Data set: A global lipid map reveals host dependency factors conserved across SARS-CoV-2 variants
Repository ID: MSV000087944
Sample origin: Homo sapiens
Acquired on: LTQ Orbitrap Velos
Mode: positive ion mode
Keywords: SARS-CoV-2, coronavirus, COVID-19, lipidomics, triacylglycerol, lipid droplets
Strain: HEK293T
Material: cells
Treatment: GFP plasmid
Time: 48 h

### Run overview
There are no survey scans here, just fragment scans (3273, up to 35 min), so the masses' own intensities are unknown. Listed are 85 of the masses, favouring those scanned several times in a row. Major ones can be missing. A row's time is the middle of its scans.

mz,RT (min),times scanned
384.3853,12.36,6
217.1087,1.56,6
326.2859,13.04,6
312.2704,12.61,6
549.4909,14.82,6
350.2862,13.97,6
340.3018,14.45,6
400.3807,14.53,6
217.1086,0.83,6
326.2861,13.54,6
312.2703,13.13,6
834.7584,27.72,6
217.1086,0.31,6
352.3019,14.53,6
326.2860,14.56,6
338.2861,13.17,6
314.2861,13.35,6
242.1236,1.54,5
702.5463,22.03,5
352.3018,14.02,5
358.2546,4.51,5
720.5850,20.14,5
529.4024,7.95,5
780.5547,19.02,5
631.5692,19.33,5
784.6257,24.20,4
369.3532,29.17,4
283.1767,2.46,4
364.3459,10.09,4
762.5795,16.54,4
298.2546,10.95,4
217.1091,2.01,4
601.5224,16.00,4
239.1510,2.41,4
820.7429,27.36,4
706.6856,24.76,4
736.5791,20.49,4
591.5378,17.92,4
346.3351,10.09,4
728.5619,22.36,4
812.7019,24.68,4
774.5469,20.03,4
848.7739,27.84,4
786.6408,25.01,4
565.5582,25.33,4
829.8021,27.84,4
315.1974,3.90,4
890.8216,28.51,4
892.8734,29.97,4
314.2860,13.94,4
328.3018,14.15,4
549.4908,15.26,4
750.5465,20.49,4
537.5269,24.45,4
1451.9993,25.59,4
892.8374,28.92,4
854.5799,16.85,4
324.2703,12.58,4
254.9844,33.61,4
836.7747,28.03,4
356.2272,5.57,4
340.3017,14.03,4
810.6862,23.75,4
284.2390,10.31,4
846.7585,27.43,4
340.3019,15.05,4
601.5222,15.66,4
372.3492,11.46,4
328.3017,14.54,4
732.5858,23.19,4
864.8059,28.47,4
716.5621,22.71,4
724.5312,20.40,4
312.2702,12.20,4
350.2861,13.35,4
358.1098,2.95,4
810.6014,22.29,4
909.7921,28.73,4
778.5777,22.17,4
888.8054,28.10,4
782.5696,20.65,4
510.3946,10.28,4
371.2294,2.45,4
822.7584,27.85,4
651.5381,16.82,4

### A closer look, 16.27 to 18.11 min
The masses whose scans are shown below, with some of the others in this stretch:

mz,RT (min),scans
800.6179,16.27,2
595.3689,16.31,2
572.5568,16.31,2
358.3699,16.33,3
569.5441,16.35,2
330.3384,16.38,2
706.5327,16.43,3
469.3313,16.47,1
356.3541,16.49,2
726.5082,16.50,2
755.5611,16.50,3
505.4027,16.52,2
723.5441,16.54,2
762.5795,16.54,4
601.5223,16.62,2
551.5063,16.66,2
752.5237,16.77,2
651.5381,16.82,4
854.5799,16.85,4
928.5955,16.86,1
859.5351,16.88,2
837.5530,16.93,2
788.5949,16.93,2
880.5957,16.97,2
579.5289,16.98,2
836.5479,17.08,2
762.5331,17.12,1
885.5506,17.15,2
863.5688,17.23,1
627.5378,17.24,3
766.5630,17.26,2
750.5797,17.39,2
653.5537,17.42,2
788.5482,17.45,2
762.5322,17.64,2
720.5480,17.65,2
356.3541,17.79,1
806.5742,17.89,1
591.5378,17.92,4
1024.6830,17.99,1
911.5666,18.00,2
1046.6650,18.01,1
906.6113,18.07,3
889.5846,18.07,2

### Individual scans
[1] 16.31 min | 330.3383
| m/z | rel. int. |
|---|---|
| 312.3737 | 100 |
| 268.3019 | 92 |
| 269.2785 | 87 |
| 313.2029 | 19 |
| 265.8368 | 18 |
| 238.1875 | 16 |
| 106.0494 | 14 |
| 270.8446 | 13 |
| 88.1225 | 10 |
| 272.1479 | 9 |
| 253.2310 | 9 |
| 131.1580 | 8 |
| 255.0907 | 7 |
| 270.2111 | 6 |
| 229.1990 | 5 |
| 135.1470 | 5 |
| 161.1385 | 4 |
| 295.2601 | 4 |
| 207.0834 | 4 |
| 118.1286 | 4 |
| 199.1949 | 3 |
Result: Ion formula probably C20H44NO2+. Much of the strong signal is not assigned to this ion.

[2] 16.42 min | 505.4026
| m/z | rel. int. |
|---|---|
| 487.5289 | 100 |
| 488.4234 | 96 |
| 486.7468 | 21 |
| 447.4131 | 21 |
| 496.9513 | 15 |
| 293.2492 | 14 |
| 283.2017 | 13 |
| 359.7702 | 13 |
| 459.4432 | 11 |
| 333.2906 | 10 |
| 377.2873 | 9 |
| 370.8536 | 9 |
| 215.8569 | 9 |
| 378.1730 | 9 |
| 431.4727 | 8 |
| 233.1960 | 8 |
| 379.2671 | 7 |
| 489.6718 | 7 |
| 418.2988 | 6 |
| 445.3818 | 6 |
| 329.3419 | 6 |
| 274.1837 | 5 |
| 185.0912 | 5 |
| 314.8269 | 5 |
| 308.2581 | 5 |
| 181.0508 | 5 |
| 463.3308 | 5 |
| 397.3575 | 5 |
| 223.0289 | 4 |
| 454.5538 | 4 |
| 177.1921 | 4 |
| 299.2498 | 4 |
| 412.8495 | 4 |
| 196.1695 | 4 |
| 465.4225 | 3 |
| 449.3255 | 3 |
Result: Ion formula probably C30H53N2O4+. A better scan would help confirm this. Much of the strong signal is not assigned to this ion.

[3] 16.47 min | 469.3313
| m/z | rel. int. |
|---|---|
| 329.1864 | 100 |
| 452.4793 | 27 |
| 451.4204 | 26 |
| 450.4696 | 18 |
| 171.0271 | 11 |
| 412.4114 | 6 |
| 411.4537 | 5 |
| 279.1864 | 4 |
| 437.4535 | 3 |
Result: Ion formula probably C28H46NaO4+. A better scan would help confirm this. Much of the strong signal is not assigned to this ion.

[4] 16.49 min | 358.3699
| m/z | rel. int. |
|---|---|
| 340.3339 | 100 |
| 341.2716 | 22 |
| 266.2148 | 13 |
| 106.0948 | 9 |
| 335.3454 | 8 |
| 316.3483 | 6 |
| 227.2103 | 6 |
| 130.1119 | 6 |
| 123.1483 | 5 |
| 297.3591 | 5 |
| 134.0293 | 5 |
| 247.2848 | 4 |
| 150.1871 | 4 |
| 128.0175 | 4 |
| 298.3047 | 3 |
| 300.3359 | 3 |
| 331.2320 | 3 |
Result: The ion is C22H48NO2+.

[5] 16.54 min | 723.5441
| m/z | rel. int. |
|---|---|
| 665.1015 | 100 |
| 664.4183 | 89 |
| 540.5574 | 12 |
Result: The ion is C39H77N2NaO6P+. A better scan would help confirm this. Much of the strong signal is not assigned to this ion.

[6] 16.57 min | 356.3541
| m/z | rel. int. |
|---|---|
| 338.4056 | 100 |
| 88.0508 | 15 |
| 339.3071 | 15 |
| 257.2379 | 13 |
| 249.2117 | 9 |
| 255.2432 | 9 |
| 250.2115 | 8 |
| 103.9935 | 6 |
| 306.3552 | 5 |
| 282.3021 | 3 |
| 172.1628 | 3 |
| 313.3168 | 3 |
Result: The ion is C22H46NO2+. Much of the strong signal is not assigned to this ion.

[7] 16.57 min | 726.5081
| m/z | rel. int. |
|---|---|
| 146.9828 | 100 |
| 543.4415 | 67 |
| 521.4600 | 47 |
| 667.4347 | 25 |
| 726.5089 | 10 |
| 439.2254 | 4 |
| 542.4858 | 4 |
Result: Likely formula C38H74NO8P ([M+Na]+, ion C38H74NNaO8P+). Class: Glycerophospholipids.
Peaks:
  m/z 146.9828 C2H5NaO4P+
  m/z 439.2254 C21H37NaO6P+
  m/z 521.4600 C33H61O4+
  m/z 543.4415 C33H60NaO4+
  m/z 667.4347 C35H65NaO8P+ (C3H9N lost)
  m/z 726.5089 C38H74NNaO8P+ precursor

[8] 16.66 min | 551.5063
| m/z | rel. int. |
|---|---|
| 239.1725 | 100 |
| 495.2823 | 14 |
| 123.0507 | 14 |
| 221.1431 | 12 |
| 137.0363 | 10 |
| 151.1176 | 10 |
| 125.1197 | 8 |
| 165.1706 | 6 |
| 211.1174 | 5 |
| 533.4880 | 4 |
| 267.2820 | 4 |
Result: The ion is C35H67O4+. A better scan would help confirm this. Much of the strong signal is not assigned to this ion.

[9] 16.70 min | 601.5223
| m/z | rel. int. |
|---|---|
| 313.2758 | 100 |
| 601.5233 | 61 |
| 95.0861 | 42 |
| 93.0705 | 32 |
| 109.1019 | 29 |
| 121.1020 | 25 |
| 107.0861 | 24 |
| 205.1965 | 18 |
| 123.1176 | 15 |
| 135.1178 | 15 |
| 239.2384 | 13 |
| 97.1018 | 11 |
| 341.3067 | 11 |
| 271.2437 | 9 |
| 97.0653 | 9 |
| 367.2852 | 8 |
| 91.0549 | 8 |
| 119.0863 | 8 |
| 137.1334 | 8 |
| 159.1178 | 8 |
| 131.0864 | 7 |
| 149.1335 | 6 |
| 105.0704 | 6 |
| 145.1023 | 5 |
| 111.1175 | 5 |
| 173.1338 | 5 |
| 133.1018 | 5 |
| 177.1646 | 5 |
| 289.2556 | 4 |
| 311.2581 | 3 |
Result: Ion formula probably C39H69O4+.
Peaks:
  m/z 91.0549 C7H7+
  m/z 93.0705 C7H9+
  m/z 95.0861 C7H11+
  m/z 97.0653 C6H9O+
  m/z 97.1018 C7H13+
  m/z 105.0704 C8H9+
  m/z 107.0861 C8H11+
  m/z 109.1019 C8H13+
  m/z 111.1175 C8H15+
  m/z 119.0863 C9H11+
  m/z 121.1020 C9H13+
  m/z 123.1176 C9H15+
  m/z 131.0864 C10H11+
  m/z 133.1018 C10H13+
  m/z 135.1178 C10H15+
  m/z 137.1334 C10H17+
  m/z 145.1023 C11H13+
  m/z 149.1335 C11H17+
  m/z 159.1178 C12H15+
  m/z 173.1338 C13H17+
  m/z 177.1646 C13H21+
  m/z 205.1965 C15H25+
  m/z 239.2384 C16H31O+
  m/z 271.2437 C20H31+
  m/z 313.2758 C19H37O3+
  m/z 341.3067 C21H41O3+
  m/z 601.5233 C39H69O4+ precursor

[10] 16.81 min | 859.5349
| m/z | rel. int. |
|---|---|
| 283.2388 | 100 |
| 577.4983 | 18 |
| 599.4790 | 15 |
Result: Ion formula probably C43H81NaO13P+. A better scan would help confirm this.

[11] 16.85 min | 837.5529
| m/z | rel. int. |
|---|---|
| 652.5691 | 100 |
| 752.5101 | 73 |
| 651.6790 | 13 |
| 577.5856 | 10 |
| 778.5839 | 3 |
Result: A weak lead: PI 34:1, C43H81O13P, [M+H]+. This ion alone may not settle the call.

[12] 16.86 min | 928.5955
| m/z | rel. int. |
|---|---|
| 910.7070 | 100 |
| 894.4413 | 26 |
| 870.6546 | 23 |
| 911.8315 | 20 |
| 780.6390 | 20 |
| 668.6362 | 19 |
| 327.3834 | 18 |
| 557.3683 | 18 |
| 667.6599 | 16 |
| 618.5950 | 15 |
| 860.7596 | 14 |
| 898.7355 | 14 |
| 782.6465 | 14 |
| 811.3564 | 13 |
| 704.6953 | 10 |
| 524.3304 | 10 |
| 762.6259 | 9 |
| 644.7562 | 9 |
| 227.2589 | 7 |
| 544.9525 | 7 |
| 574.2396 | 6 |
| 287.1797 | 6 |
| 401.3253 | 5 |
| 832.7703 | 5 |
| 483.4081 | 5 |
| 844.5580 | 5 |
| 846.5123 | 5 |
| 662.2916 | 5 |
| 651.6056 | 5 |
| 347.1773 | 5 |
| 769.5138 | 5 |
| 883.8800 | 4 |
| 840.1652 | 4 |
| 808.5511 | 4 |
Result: Ion formula probably C49H87NO13P+.

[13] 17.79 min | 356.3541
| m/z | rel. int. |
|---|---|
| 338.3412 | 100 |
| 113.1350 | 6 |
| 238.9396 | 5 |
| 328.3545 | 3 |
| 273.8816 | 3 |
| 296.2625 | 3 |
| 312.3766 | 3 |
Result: Ion formula probably C22H46NO2+.

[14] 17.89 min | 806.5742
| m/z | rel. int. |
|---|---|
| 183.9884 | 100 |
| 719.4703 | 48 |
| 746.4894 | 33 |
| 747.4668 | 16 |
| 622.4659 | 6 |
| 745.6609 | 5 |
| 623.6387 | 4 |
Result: Ion formula probably C46H81NO8P+.

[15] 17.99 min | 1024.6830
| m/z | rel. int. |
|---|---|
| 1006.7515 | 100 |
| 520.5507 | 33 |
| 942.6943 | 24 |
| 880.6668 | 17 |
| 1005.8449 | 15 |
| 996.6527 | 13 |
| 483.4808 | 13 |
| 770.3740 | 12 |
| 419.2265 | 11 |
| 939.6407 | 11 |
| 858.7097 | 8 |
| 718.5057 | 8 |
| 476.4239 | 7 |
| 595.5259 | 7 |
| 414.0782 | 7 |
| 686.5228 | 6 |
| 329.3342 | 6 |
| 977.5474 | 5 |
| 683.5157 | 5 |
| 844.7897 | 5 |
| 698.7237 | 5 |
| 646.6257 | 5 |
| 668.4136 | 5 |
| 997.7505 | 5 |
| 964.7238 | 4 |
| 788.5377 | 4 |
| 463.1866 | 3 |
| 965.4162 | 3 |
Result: Ion formula probably C52H98NO18+. A better scan would help confirm this.

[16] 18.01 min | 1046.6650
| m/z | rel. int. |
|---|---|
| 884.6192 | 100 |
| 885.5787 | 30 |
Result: Ion formula probably C52H97NNaO18+. This ion alone may not settle the call.

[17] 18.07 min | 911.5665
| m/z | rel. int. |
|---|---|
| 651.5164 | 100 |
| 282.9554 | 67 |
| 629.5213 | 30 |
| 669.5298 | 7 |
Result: Likely formula C47H85O13P ([M+Na]+, ion C47H85NaO13P+). A better scan would help confirm this.

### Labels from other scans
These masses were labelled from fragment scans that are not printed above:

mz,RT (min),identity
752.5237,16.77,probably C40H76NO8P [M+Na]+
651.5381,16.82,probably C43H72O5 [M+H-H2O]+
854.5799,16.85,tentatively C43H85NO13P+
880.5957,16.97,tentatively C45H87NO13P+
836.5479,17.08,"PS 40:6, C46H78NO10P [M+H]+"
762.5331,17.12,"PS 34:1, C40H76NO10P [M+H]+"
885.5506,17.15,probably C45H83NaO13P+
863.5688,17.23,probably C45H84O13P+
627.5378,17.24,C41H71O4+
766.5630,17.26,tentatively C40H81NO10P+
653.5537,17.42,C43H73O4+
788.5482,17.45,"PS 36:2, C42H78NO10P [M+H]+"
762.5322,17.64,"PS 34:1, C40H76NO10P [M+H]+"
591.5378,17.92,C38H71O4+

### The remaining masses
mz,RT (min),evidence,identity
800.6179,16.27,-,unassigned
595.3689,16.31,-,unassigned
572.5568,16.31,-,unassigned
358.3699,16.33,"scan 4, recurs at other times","probably C22H48NO2+ (perhaps background, or a peak's tail)"
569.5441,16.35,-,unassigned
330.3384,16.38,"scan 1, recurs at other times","tentatively C20H44NO2+ (the spectrum may be mixed) (perhaps background, or a peak's tail)"
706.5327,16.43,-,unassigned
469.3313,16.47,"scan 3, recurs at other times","tentatively C28H46NaO4+ (the spectrum may be mixed) (perhaps background, or a peak's tail)"
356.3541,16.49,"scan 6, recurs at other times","probably C22H46NO2+ (the spectrum may be mixed) (perhaps background, or a peak's tail)"
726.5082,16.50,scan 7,probably C38H74NO8P [M+Na]+
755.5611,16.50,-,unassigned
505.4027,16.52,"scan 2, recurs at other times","tentatively C30H53N2O4+ (the spectrum may be mixed) (perhaps background, or a peak's tail)"
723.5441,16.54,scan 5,probably C39H77N2NaO6P+ (the spectrum may be mixed)
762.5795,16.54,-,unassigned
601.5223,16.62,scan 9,tentatively C39H69O4+
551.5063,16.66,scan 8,probably C35H67O4+ (the spectrum may be mixed)
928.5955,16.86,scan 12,tentatively C49H87NO13P+
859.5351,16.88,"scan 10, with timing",probably [M+Na]+ of the molecule that gives 837.5530 (tentatively PI 34:1)
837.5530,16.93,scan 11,"tentatively PI 34:1, C43H81O13P [M+H]+"
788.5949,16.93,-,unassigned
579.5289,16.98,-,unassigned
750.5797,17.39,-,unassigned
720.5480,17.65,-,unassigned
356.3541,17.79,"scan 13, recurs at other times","tentatively C22H46NO2+ (perhaps background, or a peak's tail)"
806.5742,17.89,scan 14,tentatively C46H81NO8P+
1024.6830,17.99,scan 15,tentatively C52H98NO18+
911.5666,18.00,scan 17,probably C47H85O13P [M+Na]+
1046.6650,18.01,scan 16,tentatively C52H97NNaO18+
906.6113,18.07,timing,probably [M+NH4]+ of the molecule that gives 911.5666 (C47H85O13P)
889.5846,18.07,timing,probably [M+H]+ of the molecule that gives 911.5666 (C47H85O13P)

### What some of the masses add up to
- At 16.93 min, 2 masses probably come from one molecule, tentatively PI 34:1 (C43H81O13P): 837.5530 [M+H]+ and 859.5351 [M+Na]+.
- At 18.00 min, 3 masses probably come from one molecule, C47H85O13P: 911.5666 [M+Na]+, 889.5846 [M+H]+ and 906.6113 [M+NH4]+.